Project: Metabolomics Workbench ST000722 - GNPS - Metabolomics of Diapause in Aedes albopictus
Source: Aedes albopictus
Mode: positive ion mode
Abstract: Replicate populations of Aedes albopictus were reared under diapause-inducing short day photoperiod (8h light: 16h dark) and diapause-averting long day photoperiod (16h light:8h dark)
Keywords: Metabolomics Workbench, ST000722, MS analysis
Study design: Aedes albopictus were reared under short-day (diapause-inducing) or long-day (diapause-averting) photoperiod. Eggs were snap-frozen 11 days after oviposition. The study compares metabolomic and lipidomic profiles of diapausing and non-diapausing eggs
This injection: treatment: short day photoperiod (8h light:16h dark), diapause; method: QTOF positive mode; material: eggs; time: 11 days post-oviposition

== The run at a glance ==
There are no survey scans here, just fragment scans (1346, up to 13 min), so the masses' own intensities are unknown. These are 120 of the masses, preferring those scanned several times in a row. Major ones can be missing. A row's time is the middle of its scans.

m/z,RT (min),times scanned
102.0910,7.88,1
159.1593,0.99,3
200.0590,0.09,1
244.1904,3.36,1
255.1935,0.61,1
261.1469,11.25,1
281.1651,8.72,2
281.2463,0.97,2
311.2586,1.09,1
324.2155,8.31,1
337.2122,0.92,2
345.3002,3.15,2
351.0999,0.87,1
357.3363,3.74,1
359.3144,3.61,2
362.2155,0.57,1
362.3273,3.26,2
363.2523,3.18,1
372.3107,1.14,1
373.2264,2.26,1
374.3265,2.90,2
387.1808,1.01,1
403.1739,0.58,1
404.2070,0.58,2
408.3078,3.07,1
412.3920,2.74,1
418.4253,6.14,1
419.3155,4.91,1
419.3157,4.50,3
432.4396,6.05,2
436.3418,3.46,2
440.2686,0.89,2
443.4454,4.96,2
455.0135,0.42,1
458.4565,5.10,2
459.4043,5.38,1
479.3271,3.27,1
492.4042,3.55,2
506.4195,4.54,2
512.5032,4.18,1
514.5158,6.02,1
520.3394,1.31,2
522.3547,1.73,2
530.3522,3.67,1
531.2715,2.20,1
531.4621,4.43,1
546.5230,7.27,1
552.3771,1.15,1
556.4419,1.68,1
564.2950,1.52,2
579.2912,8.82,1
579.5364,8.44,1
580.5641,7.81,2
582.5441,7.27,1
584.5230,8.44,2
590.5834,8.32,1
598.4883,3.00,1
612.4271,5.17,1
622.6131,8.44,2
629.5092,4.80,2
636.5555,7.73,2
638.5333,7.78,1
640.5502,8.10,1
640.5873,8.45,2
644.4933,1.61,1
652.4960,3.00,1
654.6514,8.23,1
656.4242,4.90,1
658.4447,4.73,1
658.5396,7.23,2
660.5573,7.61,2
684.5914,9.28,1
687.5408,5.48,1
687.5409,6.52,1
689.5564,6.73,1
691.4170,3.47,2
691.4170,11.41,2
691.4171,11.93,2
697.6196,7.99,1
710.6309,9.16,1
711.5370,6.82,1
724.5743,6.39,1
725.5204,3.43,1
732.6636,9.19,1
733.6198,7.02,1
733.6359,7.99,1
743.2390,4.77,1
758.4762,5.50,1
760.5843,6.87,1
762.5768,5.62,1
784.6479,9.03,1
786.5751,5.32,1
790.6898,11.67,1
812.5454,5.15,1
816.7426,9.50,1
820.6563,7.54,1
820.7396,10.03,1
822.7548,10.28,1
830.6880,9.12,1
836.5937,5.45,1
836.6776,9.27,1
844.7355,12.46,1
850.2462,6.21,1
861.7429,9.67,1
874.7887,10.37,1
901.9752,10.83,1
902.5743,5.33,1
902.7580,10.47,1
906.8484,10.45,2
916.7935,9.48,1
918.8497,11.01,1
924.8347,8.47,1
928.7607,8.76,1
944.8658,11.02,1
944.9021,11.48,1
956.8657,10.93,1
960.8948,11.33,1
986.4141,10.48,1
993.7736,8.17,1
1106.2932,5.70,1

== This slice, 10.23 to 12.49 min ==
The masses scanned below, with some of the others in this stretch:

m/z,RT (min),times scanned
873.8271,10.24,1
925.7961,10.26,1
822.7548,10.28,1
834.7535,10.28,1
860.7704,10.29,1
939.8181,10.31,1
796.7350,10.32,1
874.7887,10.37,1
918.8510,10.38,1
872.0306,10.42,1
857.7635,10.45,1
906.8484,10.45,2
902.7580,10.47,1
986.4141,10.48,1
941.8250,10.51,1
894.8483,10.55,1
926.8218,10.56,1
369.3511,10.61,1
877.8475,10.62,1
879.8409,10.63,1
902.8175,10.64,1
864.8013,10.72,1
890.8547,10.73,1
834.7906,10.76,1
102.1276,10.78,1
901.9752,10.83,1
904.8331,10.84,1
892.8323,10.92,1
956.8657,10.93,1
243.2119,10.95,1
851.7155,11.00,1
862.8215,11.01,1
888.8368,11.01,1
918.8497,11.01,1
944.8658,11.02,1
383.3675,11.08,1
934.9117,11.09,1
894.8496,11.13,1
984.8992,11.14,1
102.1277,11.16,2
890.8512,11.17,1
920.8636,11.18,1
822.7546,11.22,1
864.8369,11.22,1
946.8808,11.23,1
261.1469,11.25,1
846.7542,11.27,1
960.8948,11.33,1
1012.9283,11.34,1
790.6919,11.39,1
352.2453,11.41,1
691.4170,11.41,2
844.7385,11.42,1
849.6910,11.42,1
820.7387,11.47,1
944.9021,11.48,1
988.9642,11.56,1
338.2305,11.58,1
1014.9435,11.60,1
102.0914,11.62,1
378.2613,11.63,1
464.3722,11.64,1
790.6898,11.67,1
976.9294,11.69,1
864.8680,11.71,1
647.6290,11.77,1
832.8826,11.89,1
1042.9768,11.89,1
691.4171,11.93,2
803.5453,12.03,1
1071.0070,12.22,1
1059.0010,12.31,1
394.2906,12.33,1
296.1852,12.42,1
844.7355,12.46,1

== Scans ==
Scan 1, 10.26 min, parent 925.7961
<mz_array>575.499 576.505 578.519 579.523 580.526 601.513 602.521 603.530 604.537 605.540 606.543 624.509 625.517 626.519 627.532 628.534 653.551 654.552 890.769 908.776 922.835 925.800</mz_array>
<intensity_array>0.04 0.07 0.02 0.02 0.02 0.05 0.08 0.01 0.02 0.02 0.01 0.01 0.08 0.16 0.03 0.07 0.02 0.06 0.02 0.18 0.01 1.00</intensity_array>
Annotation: Ion formula probably C58H105N2O6+. Another ion of the same compound would help confirm this. (p = 0.57).
Assigned peaks:
- 579.523: C39H67N2O+
- 580.526: C36H70NO4+
- 601.513: C34H69N2O6+
- 605.540: C41H69N2O+
- 606.543: C38H72NO4+
- 653.551: C43H73O4+
- 925.800: C58H105N2O6+ (precursor)

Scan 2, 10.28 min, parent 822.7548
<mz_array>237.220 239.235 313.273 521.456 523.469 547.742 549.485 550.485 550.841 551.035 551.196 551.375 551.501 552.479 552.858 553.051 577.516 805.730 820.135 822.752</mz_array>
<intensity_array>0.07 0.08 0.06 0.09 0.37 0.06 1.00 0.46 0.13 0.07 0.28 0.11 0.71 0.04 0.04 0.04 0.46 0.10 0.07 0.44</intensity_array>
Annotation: Composition C51H100NO6+; not identified further. (p = 1.00). Likely class: Glycerolipids.
Assigned peaks:
- 237.220: C16H29O+
- 239.235: C16H31O+
- 313.273: C19H37O3+
- 521.456: C33H61O4+
- 523.469: C33H63O4+
- 549.485: C35H65O4+
- 550.485: C34H64NO4+
- 551.501: C35H67O4+
- 577.516: C37H69O4+
- 805.730: C51H97O6+ (loss of NH3)
- 822.752: C51H100NO6+ (precursor)

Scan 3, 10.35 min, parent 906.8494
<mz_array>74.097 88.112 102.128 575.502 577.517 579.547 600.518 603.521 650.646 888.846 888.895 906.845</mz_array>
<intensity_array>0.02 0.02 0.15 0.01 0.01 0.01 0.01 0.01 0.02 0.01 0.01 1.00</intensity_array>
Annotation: Ion formula probably C57H112NO6+. (p = 0.84). Likely class: Glycerolipids.
Assigned peaks:
- 577.517: C37H69O4+
- 650.646: C42H84NO3+
- 906.845: C57H112NO6+ (precursor)

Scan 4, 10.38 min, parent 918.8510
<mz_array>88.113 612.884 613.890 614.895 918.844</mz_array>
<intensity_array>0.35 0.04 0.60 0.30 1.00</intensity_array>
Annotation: Ion formula probably C58H112NO6+.

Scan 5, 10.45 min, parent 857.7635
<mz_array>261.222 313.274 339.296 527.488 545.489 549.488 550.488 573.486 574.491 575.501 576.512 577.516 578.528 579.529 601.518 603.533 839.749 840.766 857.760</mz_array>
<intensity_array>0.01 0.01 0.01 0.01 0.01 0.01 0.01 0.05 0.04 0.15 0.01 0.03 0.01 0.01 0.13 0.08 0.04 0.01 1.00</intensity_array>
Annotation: Ion formula probably C55H101O6+.
Assigned peaks:
- 313.274: C19H37O3+
- 545.489: C36H65O3+
- 549.488: C35H65O4+
- 573.486: C37H65O4+
- 574.491: C37H66O4+•
- 575.501: C37H67O4+
- 577.516: C37H69O4+
- 601.518: C39H69O4+
- 603.533: C39H71O4+
- 839.749: C55H99O5+ (loss of H2O)
- 857.760: C55H101O6+ (precursor)

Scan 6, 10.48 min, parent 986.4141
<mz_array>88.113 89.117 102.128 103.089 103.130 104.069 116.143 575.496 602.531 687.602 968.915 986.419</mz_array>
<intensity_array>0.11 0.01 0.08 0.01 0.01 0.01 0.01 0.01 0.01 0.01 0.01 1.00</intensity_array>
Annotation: Low-mass fragments fit 116.143 C7H18N+, 102.128 C6H16N+.

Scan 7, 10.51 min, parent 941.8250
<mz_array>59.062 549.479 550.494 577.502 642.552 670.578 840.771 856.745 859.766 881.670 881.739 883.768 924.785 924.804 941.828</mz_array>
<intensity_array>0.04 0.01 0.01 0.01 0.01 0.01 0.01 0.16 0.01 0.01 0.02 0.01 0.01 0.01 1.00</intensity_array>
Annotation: Ion formula probably C59H109N2O6+. Another ion of the same compound would help confirm this. (p = 0.87).
Assigned peaks:
- 549.479: C30H65N2O6+
- 670.578: C43H76NO4+
- 859.766: C57H99N2O3+
- 881.739: C56H99NO6+•
- 883.768: C57H103O6+ (loss of C2H6N2)
- 924.804: C59H106NO6+ (loss of NH3)
- 941.828: C59H109N2O6+ (precursor)

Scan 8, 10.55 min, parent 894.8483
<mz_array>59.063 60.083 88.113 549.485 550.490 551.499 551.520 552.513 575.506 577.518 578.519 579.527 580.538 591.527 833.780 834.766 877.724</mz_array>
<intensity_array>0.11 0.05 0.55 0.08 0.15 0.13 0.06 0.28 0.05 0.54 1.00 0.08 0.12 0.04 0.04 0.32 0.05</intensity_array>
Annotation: Composition C56H112NO6+; not identified further. This scan alone may not settle the call.

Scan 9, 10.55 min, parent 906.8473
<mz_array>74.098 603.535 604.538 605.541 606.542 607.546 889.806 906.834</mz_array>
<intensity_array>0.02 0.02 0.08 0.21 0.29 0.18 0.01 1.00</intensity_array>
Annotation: Ion formula probably C57H112NO6+. This scan alone may not settle the call.

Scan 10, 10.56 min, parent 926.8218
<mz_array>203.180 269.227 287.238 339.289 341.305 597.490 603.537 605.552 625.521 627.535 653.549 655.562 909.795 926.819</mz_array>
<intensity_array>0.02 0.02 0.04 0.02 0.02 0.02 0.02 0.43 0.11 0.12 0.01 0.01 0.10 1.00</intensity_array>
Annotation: Composition C59H108NO6+; not identified further. (p = 1.00). Likely class: Glycerolipids.
Assigned peaks:
- 269.227: C20H29+
- 287.238: C20H31O+
- 339.289: C21H39O3+
- 341.305: C21H41O3+
- 603.537: C39H71O4+
- 625.521: C41H69O4+
- 627.535: C41H71O4+
- 926.819: C59H108NO6+ (precursor)

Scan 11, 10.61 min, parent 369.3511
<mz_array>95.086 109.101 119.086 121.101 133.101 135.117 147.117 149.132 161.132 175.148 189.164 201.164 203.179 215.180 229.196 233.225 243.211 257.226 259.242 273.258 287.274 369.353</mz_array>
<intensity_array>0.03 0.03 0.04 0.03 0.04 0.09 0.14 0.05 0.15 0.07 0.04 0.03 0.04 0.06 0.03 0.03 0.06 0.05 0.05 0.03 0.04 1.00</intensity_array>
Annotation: Composition C27H45+; not identified further. (p = 1.00). Likely class: Steroids and steroid derivatives.
Assigned peaks:
- 95.086: C7H11+
- 109.101: C8H13+
- 119.086: C9H11+
- 121.101: C9H13+
- 133.101: C10H13+
- 135.117: C10H15+
- 147.117: C11H15+
- 149.132: C11H17+
- 161.132: C12H17+
- 175.148: C13H19+
- 189.164: C14H21+
- 201.164: C15H21+
- 203.179: C15H23+
- 215.180: C16H23+
- 229.196: C17H25+
- 233.225: C17H29+
- 243.211: C18H27+
- 257.226: C19H29+
- 259.242: C19H31+
- 273.258: C20H33+ (loss of C7H12)
- 287.274: C21H35+ (loss of C6H10)
- 369.353: C27H45+ (precursor)

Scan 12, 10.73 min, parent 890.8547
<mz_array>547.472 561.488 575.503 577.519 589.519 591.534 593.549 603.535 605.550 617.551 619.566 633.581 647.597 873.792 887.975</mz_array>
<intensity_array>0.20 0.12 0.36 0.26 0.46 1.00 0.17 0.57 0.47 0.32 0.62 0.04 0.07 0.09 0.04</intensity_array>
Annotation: Ion formula probably C57H112NO5+.
Assigned peaks:
- 577.519: C37H69O4+
- 591.534: C38H71O4+
- 593.549: C38H73O4+
- 605.550: C39H73O4+
- 619.566: C40H75O4+
- 647.597: C42H79O4+

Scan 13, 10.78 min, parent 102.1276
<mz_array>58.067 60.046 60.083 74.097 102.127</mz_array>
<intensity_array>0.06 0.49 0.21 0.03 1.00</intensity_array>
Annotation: Ion formula probably C6H16N+. May be an in-source fragment.

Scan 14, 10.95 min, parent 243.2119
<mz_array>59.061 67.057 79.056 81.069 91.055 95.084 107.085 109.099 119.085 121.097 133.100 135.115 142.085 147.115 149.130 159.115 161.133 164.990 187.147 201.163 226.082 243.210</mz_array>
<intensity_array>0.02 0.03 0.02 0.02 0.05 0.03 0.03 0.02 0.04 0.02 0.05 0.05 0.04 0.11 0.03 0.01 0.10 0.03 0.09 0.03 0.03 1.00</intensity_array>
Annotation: Composition C18H27+; not identified further. This scan alone may not settle the call.

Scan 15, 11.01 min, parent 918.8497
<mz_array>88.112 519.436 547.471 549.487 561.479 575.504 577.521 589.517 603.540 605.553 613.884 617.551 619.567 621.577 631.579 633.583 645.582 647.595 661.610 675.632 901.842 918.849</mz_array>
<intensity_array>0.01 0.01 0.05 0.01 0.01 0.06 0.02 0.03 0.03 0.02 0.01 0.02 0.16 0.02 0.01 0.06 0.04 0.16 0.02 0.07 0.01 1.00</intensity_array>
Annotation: Composition C58H112NO6+; not identified further. (p = 0.99). Likely class: Glycerolipids.
Assigned peaks:
- 519.436: C33H59O4+
- 547.471: C35H63O4+
- 549.487: C35H65O4+
- 575.504: C37H67O4+
- 577.521: C37H69O4+
- 589.517: C38H69O4+
- 605.553: C39H73O4+
- 617.551: C40H73O4+
- 619.567: C40H75O4+
- 621.577: C40H77O4+
- 633.583: C41H77O4+
- 645.582: C42H77O4+
- 647.595: C42H79O4+
- 661.610: C43H81O4+
- 918.849: C58H112NO6+ (precursor)

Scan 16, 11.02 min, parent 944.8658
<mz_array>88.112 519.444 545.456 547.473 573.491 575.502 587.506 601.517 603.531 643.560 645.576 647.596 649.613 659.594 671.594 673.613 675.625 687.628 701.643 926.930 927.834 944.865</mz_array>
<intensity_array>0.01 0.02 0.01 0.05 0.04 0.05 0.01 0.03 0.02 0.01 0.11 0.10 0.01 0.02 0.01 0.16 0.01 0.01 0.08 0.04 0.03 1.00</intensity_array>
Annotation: Level 3: TG 57:3 | C60H110O6 | [M+NH4]+.
Assigned peaks:
- 88.112: C5H14N+
- 519.444: C36H57NO+•
- 547.473: C35H63O4+
- 575.502: C37H67O4+
- 587.506: C38H67O4+
- 601.517: C39H69O4+
- 603.531: C39H71O4+
- 645.576: C42H77O4+
- 647.596: C42H79O4+
- 659.594: C43H79O4+
- 671.594: C44H79O4+
- 673.613: C44H81O4+
- 701.643: C46H85O4+
- 927.834: C60H111O6+ (loss of NH3)
- 944.865: C60H114NO6+ (precursor)

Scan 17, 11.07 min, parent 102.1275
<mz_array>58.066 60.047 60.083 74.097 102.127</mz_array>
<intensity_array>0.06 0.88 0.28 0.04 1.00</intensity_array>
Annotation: Ion formula probably C6H16N+. May be an in-source fragment.

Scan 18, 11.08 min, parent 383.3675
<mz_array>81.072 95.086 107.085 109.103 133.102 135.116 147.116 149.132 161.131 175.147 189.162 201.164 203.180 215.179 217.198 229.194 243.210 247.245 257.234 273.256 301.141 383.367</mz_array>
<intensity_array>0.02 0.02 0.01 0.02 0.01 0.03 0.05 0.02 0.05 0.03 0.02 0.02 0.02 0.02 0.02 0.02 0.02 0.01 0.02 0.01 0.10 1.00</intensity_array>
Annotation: Composition C28H47+; not identified further. (p = 0.91). Likely class: Steroids and steroid derivatives.
Assigned peaks:
- 95.086: C7H11+
- 107.085: C8H11+
- 135.116: C10H15+
- 147.116: C11H15+
- 149.132: C11H17+
- 161.131: C12H17+
- 175.147: C13H19+
- 201.164: C15H21+
- 203.180: C15H23+
- 215.179: C16H23+
- 229.194: C17H25+
- 243.210: C18H27+
- 273.256: C20H33+
- 383.367: C28H47+ (precursor)
Ranked candidates:
- Campesterol, CC(C)C(C)CCC(C)C1CCC2C3CC=C4CC(O)CCC4(C)C3CCC12C as [M+H-H2O]+ 0.13
- C=C1CCC2(C)C(=CCC3C2CCC2(C)C(C(C)CCCC(C)C)CCC32)C1 as [M+H]+ 0.07
- 6alpha-hydroxycampestanol, CC(C)C(C)CCC(C)C1CCC2C3CC(O)C4CC(O)CCC4(C)C3CCC12C as [M+H-2H2O]+ 0.04
- none of these 0.76

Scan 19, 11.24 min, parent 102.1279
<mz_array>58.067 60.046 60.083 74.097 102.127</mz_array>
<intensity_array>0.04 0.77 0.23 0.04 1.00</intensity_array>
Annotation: Ion formula probably C6H16N+.

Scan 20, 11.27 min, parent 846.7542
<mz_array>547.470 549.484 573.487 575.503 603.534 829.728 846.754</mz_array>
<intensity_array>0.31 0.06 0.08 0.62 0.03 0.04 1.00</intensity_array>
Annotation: Lipid: TG 50:3 (C53H96O6, [M+NH4]+). Sum composition; the individual chains are not resolved.
Assigned peaks:
- 547.470: C35H63O4+
- 549.484: C35H65O4+
- 573.487: C37H65O4+
- 575.503: C37H67O4+
- 603.534: C39H71O4+
- 829.728: C53H97O6+ (loss of NH3)
- 846.754: C53H100NO6+ (precursor)

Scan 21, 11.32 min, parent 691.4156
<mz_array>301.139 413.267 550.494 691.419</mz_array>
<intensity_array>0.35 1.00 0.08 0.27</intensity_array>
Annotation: Ion formula probably C40H60NaO8+. This scan alone may not settle the call. (p = 0.58).
Assigned peaks:
- 301.139: C16H22NaO4+
- 691.419: C40H60NaO8+ (precursor)

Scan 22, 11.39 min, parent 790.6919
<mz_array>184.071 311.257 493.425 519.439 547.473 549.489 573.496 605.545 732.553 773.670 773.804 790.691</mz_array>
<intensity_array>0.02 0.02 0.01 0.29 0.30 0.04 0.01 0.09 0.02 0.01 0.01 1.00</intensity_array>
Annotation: triacylglycerol; TG 46:3; C49H88O6; [M+NH4]+.
Assigned peaks:
- 311.257: C19H35O3+
- 519.439: C33H59O4+
- 547.473: C35H63O4+
- 549.489: C35H65O4+
- 605.545: C39H73O4+
- 790.691: C49H92NO6+ (precursor)

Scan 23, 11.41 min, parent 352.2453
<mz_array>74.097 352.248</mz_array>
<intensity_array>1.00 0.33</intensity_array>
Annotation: Ion formula probably C20H34NO4+. (p = 0.75).
Assigned peaks:
- 74.097: C4H12N+
- 352.248: C20H34NO4+ (precursor)

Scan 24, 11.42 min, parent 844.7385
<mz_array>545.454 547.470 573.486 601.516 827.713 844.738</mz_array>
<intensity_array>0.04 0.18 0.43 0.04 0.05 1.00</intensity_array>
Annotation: [M+NH4]+ of TG 50:4, C53H94O6 (rule-based lipid annotation). Sum composition; the individual chains are not resolved.
Assigned peaks:
- 545.454: C35H61O4+
- 547.470: C35H63O4+
- 573.486: C37H65O4+
- 601.516: C39H69O4+
- 827.713: C53H95O6+ (loss of NH3)
- 844.738: C53H98NO6+ (precursor)

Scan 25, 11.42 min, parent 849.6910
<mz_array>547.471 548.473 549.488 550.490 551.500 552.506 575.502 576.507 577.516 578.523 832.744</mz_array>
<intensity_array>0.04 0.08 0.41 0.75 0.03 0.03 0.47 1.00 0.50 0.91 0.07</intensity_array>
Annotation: Elutes with scan 24, and the two masses fit one molecule, C53H94O6, as [M+NH4]+ there and [M+Na]+ here. The ion is then C53H94NaO6+.
Assigned peaks:
- 549.488: C35H65O4+

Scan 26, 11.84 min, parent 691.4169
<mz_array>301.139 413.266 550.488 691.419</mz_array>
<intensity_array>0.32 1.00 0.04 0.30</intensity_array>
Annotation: Ion formula probably C40H60NaO8+. (p = 0.55).
Assigned peaks:
- 301.139: C16H22NaO4+
- 691.419: C40H60NaO8+ (precursor)

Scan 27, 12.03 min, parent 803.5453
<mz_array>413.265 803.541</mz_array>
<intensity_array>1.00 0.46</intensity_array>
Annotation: Ion formula probably C48H76NaO8+. (p = 0.53). Likely class: Steroids and steroid derivatives.
Assigned peaks:
- 413.265: C24H38NaO4+
- 803.541: C48H76NaO8+ (precursor)

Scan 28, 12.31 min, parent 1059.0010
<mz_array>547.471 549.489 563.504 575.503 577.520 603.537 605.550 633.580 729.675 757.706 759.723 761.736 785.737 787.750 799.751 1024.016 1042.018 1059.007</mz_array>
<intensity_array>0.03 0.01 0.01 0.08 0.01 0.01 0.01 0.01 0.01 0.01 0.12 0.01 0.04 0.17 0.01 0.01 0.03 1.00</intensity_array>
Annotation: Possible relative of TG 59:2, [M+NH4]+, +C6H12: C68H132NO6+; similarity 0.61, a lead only.

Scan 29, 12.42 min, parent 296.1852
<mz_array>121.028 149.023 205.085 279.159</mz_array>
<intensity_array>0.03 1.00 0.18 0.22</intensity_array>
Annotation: [M+NH4]+ of C16H22O4; probably Dibutyl phthalate, CCCCOC(=O)c1ccccc1C(=O)OCCCC or a near isomer. (p = 0.90). Likely class: Benzene and substituted derivatives.
Assigned peaks:
- 149.023: C8H5O3+
- 279.159: C16H23O4+ (loss of NH3)
Ranked candidates for C16H22O4 [M+NH4]+:
- Dibutyl phthalate, CCCCOC(=O)c1ccccc1C(=O)OCCCC 0.45
- Diisobutyl phthalate, CC(C)COC(=O)c1ccccc1C(=O)OCC(C)C 0.03
- none of these 0.52

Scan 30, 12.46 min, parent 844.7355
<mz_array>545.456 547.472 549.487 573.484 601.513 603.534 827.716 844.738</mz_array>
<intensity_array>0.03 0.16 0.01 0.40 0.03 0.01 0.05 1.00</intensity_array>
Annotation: triacylglycerol; TG 50:4; C53H94O6; [M+NH4]+.
Assigned peaks:
- 545.456: C35H61O4+
- 547.472: C35H63O4+
- 573.484: C37H65O4+
- 827.716: C53H95O6+ (loss of NH3)
- 844.738: C53H98NO6+ (precursor)

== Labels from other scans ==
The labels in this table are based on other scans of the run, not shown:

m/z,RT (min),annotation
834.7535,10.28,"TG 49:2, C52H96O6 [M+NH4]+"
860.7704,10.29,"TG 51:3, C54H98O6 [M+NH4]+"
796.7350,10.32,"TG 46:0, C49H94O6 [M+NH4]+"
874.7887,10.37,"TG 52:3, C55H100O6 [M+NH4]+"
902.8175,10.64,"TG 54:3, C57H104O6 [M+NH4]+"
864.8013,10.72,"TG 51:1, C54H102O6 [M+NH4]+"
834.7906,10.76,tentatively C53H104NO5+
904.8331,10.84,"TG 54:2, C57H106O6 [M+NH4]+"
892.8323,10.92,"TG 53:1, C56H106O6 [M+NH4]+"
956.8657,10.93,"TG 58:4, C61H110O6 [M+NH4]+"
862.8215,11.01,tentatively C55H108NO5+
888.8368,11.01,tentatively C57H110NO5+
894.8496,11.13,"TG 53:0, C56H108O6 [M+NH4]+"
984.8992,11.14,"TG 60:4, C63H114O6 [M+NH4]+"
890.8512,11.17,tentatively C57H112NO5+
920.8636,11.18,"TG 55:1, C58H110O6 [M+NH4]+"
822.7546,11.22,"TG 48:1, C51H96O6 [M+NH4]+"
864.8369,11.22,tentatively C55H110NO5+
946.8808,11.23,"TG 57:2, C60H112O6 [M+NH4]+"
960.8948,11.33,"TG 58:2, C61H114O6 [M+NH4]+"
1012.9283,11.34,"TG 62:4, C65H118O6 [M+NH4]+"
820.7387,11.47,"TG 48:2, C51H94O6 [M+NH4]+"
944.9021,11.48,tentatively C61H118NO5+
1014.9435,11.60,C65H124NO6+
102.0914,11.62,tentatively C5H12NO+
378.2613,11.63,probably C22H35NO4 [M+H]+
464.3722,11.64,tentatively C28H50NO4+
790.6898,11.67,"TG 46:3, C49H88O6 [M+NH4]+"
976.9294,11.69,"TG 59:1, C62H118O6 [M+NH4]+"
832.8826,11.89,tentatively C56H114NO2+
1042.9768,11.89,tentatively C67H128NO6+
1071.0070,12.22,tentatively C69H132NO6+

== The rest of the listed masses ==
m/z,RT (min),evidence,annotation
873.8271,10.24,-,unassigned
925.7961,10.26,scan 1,tentatively C58H105N2O6+
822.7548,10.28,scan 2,C51H100NO6+
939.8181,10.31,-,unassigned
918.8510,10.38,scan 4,tentatively C58H112NO6+
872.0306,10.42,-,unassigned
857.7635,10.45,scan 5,tentatively C55H101O6+
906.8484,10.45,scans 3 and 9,tentatively C57H112NO6+
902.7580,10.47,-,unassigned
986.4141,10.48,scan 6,unassigned
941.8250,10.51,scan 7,tentatively C59H109N2O6+
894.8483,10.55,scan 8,probably C56H112NO6+
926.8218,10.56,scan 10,C59H108NO6+
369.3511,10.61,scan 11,C27H45+
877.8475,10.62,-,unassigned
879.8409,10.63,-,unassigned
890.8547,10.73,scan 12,tentatively C57H112NO5+
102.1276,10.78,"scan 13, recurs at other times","tentatively C6H16N+ (perhaps background, or a peak's tail)"
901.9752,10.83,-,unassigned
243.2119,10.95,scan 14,probably C18H27+
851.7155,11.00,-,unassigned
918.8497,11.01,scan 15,C58H112NO6+
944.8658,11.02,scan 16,"TG 57:3, C60H110O6 [M+NH4]+"
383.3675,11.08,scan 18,C28H47+
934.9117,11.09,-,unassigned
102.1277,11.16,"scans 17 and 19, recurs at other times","tentatively C6H16N+ (perhaps background, or a peak's tail)"
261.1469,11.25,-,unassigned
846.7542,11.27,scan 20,"TG 50:3, C53H96O6 [M+NH4]+"
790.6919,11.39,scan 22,"TG 46:3, C49H88O6 [M+NH4]+"
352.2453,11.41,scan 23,tentatively C20H34NO4+
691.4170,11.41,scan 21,tentatively C40H60NaO8+
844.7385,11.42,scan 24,"TG 50:4, C53H94O6 [M+NH4]+"
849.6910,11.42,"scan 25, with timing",probably [M+Na]+ of the molecule that gives 844.7385 (TG 50:4)
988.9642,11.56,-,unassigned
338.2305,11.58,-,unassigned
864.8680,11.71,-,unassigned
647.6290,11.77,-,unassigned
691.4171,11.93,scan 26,tentatively C40H60NaO8+
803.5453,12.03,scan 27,tentatively C48H76NaO8+
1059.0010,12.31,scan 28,unassigned
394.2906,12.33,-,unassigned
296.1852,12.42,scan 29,"likely Dibutyl phthalate or an isomer, C16H22O4 [M+NH4]+, usually a lab contaminant"
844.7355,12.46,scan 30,"TG 50:4, C53H94O6 [M+NH4]+"

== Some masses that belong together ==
- At 11.42 min, 2 masses probably come from one molecule, TG 50:4 (C53H94O6): 844.7385 [M+NH4]+ and 849.6910 [M+Na]+.